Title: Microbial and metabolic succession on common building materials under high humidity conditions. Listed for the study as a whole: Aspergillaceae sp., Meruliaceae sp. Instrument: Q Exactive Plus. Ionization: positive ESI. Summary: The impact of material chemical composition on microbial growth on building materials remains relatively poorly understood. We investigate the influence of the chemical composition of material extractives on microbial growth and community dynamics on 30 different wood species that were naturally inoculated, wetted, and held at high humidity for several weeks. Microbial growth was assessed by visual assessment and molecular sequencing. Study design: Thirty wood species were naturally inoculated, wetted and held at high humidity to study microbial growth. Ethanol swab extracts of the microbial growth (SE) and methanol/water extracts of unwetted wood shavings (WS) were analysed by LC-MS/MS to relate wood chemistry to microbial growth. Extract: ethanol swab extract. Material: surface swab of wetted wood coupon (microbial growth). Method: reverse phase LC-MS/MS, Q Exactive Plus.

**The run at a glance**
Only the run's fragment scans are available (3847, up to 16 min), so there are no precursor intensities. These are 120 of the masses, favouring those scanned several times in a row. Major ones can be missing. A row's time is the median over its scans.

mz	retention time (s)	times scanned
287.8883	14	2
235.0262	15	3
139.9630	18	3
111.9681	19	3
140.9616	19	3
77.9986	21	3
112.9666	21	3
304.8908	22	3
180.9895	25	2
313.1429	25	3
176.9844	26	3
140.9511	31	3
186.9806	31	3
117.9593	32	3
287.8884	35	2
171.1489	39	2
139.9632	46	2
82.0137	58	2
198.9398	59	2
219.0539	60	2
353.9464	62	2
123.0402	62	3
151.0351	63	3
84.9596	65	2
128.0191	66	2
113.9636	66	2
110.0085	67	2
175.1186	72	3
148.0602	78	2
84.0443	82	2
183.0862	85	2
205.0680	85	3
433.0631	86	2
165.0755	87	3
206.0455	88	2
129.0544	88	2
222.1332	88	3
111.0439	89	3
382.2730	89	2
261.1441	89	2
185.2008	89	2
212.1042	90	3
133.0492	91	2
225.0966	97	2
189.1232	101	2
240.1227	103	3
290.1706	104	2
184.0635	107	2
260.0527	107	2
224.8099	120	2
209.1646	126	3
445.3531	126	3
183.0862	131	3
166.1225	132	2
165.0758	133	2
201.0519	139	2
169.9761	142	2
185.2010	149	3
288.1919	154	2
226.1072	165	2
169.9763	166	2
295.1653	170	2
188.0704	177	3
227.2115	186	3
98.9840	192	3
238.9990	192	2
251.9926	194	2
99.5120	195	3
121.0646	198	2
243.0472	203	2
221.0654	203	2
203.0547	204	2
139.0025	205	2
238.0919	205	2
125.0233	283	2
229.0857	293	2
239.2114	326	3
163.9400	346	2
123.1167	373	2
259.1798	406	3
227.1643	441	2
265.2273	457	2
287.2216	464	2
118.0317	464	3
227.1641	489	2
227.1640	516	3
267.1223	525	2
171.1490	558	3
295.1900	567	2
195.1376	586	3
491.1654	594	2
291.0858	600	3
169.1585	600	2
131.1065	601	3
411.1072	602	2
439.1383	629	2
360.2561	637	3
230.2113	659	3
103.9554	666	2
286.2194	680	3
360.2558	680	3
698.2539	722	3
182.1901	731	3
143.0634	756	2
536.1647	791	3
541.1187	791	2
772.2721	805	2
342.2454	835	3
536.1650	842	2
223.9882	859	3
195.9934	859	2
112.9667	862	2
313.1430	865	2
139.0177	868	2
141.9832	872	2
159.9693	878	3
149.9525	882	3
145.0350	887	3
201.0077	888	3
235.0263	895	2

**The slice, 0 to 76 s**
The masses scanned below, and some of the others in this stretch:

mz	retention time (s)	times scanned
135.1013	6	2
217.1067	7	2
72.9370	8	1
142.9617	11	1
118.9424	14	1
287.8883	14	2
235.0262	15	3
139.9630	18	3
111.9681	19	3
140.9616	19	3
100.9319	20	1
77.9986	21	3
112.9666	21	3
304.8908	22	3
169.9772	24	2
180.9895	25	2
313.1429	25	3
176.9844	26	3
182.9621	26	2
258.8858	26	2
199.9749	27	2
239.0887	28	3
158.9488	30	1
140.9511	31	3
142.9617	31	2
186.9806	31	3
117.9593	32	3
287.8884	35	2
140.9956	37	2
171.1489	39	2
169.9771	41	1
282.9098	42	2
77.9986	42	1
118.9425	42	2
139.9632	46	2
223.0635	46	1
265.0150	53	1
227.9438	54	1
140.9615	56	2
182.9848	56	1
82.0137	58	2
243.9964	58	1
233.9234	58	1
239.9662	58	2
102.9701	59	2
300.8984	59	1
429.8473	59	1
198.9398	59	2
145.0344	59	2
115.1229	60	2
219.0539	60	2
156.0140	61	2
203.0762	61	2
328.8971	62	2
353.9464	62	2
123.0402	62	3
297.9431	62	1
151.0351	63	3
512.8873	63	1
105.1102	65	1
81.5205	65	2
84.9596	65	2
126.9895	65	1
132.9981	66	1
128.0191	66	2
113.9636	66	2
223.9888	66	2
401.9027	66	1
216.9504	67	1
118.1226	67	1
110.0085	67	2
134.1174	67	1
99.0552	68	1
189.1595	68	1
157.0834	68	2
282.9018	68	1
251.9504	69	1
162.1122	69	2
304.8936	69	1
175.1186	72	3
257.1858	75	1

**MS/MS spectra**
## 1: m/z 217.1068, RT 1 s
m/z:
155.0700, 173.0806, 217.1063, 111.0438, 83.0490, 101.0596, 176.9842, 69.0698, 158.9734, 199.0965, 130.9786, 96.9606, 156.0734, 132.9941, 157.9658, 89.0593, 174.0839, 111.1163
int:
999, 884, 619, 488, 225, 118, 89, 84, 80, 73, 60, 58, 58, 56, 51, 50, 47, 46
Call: Composition C10H17O5+; not identified further. Confidence 0.99.
Assigned peaks:
- 217.1063: precursor
- 199.0965: C10H15O4+ (loss of H2O)
- 173.0806: C8H13O4+ (loss of C2H4O)
- 155.0700: C8H11O3+ (loss of C2H6O2)
- 111.1163: C8H15+ (loss of C2H2O5)
- 111.0438: C6H7O2+ (loss of C4H10O3)
- 101.0596: C5H9O2+ (loss of C5H8O3)
- 89.0593: C4H9O2+ (loss of C6H8O3)
- 83.0490: C5H7O+ (loss of C5H10O4)
- 69.0698: C5H9+ (loss of C5H8O5)

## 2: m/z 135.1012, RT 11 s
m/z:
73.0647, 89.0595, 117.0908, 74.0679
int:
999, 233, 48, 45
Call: Composition C6H15O3+; not identified further. Confidence 1.00. Class: Organooxygen compounds.
Assigned peaks:
- 117.0908: C6H13O2+ (loss of H2O)
- 89.0595: C4H9O2+ (loss of C2H6O)
- 73.0647: C4H9O+ (loss of C2H6O2)

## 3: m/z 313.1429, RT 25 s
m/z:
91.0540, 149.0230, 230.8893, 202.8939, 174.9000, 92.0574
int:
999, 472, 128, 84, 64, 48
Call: Benzyl butyl phthalate, CCCCOC(=O)c1ccccc1C(=O)OCc1ccccc1 or a close isomer (C19H20O4, [M+H]+). Confidence 0.97. Class: Benzene and substituted derivatives.
Structure candidates for C19H20O4 [M+H]+, most likely first:
- 0.47 Benzyl butyl phthalate, CCCCOC(=O)c1ccccc1C(=O)OCc1ccccc1
- 0.53 other
Assigned peaks:
- 149.0230: C8H5O3+ (loss of C11H16O)
- 91.0540: C7H7+

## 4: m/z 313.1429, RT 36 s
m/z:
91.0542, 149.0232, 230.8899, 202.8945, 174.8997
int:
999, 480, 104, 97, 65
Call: Benzyl butyl phthalate, CCCCOC(=O)c1ccccc1C(=O)OCc1ccccc1 or a close isomer (C19H20O4, [M+H]+). Confidence 0.97. Class: Benzene and substituted derivatives.
Structure candidates for C19H20O4 [M+H]+, most likely first:
- 0.47 Benzyl butyl phthalate, CCCCOC(=O)c1ccccc1C(=O)OCc1ccccc1
- 0.53 other
Assigned peaks:
- 149.0232: C8H5O3+ (loss of C11H16O)
- 91.0542: C7H7+

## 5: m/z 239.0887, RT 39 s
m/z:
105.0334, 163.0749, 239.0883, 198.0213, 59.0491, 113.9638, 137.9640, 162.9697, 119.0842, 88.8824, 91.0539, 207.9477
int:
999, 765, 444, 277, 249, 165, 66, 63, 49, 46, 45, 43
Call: Composition C10H16NaO5+; not identified further. Another ion of the same compound would help confirm this. Confidence 0.94.
Assigned peaks:
- 239.0883: precursor
- 163.0749: C10H11O2+
- 105.0334: C7H5O+
- 91.0539: C7H7+
- 59.0491: C3H7O+ (loss of C7H9NaO4)

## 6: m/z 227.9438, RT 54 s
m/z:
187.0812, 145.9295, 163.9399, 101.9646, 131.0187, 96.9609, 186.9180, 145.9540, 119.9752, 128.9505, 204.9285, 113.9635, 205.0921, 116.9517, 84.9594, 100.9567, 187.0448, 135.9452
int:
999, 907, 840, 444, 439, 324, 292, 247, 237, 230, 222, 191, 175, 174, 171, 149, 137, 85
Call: Reads as inorganic or metal-containing ion. Confidence 0.65.

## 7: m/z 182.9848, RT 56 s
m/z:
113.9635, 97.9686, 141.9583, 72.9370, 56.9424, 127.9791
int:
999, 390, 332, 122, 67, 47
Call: Reads as inorganic or metal-containing ion. Confidence 0.80.

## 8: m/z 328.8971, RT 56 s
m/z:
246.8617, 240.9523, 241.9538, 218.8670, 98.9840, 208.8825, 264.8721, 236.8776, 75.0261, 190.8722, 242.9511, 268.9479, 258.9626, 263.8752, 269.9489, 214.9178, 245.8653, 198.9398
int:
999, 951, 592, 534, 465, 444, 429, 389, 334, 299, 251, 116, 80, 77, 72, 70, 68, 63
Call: Reads as inorganic or metal-containing ion. Confidence 0.80.

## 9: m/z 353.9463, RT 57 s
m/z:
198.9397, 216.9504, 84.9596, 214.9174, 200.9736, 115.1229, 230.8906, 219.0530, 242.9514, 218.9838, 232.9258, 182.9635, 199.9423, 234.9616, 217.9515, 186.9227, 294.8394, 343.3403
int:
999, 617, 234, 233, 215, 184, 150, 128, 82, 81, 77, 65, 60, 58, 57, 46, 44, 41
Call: Reads as inorganic or metal-containing ion. Confidence 0.80.

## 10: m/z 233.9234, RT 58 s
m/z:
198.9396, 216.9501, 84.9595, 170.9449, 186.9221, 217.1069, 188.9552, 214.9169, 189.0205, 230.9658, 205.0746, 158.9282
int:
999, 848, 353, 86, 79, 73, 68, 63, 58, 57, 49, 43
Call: Reads as inorganic or metal-containing ion. Confidence 0.80.

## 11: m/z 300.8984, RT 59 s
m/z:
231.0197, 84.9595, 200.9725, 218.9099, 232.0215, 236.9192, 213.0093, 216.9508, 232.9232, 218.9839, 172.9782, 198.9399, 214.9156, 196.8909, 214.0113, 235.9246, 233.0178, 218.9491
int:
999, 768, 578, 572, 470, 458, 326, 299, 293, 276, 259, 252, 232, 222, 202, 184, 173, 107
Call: Reads as inorganic or metal-containing ion. Confidence 0.80.

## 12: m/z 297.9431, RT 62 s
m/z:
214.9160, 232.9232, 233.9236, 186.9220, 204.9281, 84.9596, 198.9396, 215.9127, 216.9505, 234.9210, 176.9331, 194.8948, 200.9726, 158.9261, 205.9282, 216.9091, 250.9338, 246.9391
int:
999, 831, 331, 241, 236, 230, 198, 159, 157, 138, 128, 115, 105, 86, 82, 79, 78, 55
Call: Reads as inorganic or metal-containing ion. Confidence 0.65.

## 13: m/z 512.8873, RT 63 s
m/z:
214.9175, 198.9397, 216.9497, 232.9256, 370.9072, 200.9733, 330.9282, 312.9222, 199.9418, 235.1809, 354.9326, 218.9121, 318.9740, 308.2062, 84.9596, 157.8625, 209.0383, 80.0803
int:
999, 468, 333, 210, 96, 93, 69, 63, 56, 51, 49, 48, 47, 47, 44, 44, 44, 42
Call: Reads as inorganic or metal-containing ion. Confidence 0.80.

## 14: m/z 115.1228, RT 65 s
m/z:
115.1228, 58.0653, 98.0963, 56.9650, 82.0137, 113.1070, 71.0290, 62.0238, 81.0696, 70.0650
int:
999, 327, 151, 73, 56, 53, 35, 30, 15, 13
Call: Composition C6H15N2+; not identified further. Confidence 1.00.
Assigned peaks:
- 115.1228: precursor
- 98.0963: C6H12N+ (loss of NH3)
- 70.0650: C4H8N+ (loss of C2H7N)
- 58.0653: C3H8N+ (loss of C3H7N)

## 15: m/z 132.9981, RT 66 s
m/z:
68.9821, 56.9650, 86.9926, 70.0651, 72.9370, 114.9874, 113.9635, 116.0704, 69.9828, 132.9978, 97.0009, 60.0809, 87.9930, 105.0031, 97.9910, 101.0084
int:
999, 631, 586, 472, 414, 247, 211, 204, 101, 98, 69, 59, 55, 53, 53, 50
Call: Likely magnesium adduct ion: MgC2H5O5+. Confidence 0.55.

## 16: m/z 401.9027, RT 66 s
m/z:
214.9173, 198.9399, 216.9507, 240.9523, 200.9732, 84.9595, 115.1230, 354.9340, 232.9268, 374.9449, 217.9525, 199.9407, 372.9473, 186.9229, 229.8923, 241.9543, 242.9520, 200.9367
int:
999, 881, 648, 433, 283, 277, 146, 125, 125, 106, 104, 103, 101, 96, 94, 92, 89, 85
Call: Reads as inorganic or metal-containing ion. Confidence 0.80.

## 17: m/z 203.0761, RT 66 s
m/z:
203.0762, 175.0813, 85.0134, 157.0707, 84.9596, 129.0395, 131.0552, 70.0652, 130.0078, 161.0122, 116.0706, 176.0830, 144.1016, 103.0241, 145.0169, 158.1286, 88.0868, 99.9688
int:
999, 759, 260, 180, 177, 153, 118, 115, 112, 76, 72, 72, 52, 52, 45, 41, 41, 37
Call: Mass differences fit CO to 175.0813, CH2O2 to 157.0707. Fragments with one fitting formula: 88.0868 C3H10N3+.

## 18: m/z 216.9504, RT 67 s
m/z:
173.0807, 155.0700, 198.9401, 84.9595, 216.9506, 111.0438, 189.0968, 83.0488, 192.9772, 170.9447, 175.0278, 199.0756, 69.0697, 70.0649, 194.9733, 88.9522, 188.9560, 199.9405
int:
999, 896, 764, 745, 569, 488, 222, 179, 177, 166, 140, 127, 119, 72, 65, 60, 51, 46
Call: Mass differences fit H2O to 198.9401, CH2O2 to 170.9447.

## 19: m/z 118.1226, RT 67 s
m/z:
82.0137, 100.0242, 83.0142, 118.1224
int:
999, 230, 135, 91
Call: Composition C6H16NO+; not identified further. Much of the strong signal is not assigned to this ion.

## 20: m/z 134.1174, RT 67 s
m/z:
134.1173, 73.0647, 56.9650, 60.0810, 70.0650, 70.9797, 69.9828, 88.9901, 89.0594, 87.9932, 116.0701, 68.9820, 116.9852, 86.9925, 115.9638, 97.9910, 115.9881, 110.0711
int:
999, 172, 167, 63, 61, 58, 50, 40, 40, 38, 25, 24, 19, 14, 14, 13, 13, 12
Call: C6H16NO2+; most likely C6H15NO2 as [M+H]+. No structure assigned.

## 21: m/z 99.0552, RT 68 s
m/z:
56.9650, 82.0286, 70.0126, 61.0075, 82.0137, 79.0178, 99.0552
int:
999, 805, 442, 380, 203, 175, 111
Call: C4H7N2O+; most likely C4H6N2O as [M+H]+. No structure assigned. Much of the strong signal is not assigned to this ion.

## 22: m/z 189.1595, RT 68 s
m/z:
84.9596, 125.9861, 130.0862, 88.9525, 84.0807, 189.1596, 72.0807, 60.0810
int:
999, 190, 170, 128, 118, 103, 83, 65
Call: Composition C9H21N2O2+; not identified further. Much of the strong signal is not assigned to this ion.

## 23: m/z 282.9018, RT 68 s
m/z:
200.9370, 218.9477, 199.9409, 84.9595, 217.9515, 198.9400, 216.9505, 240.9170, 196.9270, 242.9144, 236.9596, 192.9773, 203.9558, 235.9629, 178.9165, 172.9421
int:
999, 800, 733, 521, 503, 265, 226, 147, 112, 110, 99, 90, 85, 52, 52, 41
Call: Reads as inorganic or metal-containing ion. Confidence 0.80.

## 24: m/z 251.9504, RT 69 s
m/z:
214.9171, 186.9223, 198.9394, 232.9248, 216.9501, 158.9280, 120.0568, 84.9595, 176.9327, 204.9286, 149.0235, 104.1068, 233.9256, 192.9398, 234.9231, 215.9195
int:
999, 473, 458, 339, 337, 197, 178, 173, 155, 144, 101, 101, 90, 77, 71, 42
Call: Reads as inorganic or metal-containing ion. Confidence 0.80.

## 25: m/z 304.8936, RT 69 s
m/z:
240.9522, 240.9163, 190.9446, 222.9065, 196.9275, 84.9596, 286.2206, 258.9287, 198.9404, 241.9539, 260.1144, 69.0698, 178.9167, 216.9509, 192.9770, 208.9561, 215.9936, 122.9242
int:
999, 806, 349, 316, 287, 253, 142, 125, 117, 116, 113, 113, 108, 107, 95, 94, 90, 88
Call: Reads as inorganic or metal-containing ion. This scan alone may not settle the call. Confidence 0.78.

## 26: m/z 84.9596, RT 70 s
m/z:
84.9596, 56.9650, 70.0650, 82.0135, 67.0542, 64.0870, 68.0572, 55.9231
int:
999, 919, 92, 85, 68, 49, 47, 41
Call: Mass differences fit CO to 56.9650.

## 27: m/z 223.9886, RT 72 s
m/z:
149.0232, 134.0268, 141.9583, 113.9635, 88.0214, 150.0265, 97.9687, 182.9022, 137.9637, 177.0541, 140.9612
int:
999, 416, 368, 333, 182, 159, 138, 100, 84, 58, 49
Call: Reads as inorganic or metal-containing ion. Confidence 0.80.

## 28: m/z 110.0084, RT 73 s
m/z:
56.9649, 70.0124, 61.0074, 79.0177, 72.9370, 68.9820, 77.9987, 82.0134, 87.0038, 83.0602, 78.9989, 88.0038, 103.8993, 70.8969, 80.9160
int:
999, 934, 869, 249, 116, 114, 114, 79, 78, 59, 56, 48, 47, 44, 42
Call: Not annotated.

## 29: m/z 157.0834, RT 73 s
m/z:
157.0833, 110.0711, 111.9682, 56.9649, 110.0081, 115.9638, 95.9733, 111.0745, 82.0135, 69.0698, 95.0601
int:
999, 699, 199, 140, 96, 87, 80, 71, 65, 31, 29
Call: Best ion formula, uncertain: C6H14NaO3+. This scan alone may not settle the call.

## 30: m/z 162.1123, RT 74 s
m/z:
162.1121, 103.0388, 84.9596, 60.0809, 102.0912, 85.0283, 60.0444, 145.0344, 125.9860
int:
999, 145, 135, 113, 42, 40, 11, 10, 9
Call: Composition C7H16NO3+; not identified further. Confidence 1.00. Class: Organonitrogen compounds.
Assigned peaks:
- 162.1121: precursor
- 103.0388: C4H7O3+ (loss of C3H9N)
- 102.0912: C5H12NO+ (loss of C2H4O2)
- 85.0283: C4H5O2+
- 60.0809: C3H10N+ (loss of C4H6O3)
- 60.0444: C2H6NO+ (loss of C5H10O2)

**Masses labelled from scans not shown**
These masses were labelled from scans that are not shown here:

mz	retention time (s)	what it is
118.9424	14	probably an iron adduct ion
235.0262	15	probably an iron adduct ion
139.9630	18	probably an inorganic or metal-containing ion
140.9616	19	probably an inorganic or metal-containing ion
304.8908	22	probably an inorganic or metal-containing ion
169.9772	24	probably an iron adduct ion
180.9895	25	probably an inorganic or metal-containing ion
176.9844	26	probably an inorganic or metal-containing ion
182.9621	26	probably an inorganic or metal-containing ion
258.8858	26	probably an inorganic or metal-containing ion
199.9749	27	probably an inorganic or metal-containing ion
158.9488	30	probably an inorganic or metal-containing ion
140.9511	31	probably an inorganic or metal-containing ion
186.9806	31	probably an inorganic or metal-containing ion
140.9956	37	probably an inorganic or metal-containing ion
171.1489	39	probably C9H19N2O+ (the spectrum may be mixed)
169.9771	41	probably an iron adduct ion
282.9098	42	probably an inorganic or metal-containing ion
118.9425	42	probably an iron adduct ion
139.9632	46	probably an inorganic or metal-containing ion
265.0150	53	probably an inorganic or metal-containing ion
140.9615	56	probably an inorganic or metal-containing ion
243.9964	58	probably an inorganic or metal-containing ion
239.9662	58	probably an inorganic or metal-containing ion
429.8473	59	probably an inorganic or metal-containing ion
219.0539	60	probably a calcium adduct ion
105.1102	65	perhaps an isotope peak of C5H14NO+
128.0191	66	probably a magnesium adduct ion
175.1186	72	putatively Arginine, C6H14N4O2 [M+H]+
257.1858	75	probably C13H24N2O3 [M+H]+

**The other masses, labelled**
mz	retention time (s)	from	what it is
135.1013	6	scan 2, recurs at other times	C6H15O3+ (perhaps background, or a peak's tail)
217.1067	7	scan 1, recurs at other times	C10H17O5+ (perhaps background, or a peak's tail)
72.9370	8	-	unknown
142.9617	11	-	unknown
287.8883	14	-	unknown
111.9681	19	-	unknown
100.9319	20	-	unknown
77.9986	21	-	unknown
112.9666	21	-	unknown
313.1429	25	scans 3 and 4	Benzyl butyl phthalate or an isomer, C19H20O4 [M+H]+, usually a lab contaminant
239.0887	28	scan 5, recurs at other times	probably C10H16NaO5+ (perhaps background, or a peak's tail)
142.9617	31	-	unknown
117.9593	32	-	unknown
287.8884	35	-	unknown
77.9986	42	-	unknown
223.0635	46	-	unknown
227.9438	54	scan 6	probably an inorganic or metal-containing ion
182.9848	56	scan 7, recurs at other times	probably an inorganic or metal-containing ion (perhaps background, or a peak's tail)
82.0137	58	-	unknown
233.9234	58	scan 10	probably an inorganic or metal-containing ion
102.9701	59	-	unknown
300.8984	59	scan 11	probably an inorganic or metal-containing ion
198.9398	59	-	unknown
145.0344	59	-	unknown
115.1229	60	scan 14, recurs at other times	C6H15N2+ (perhaps background, or a peak's tail)
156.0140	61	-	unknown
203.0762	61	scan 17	unknown
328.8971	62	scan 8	probably an inorganic or metal-containing ion
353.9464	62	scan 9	probably an inorganic or metal-containing ion
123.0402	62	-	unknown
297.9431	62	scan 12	probably an inorganic or metal-containing ion
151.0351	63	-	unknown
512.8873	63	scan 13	probably an inorganic or metal-containing ion
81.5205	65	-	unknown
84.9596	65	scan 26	unknown
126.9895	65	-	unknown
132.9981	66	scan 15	probably a magnesium adduct ion
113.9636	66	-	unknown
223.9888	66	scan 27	probably an inorganic or metal-containing ion
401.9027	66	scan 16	probably an inorganic or metal-containing ion
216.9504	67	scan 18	unknown
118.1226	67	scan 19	probably C6H16NO+ (the spectrum may be mixed)
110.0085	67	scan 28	unknown
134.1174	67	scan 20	probably C6H15NO2 [M+H]+
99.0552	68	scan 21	probably C4H6N2O [M+H]+ (the spectrum may be mixed)
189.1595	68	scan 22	probably C9H21N2O2+ (the spectrum may be mixed)
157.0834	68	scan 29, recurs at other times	tentatively C6H14NaO3+ (perhaps background, or a peak's tail)
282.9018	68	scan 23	probably an inorganic or metal-containing ion
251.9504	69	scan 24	probably an inorganic or metal-containing ion
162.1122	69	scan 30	C7H16NO3+
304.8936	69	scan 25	probably an inorganic or metal-containing ion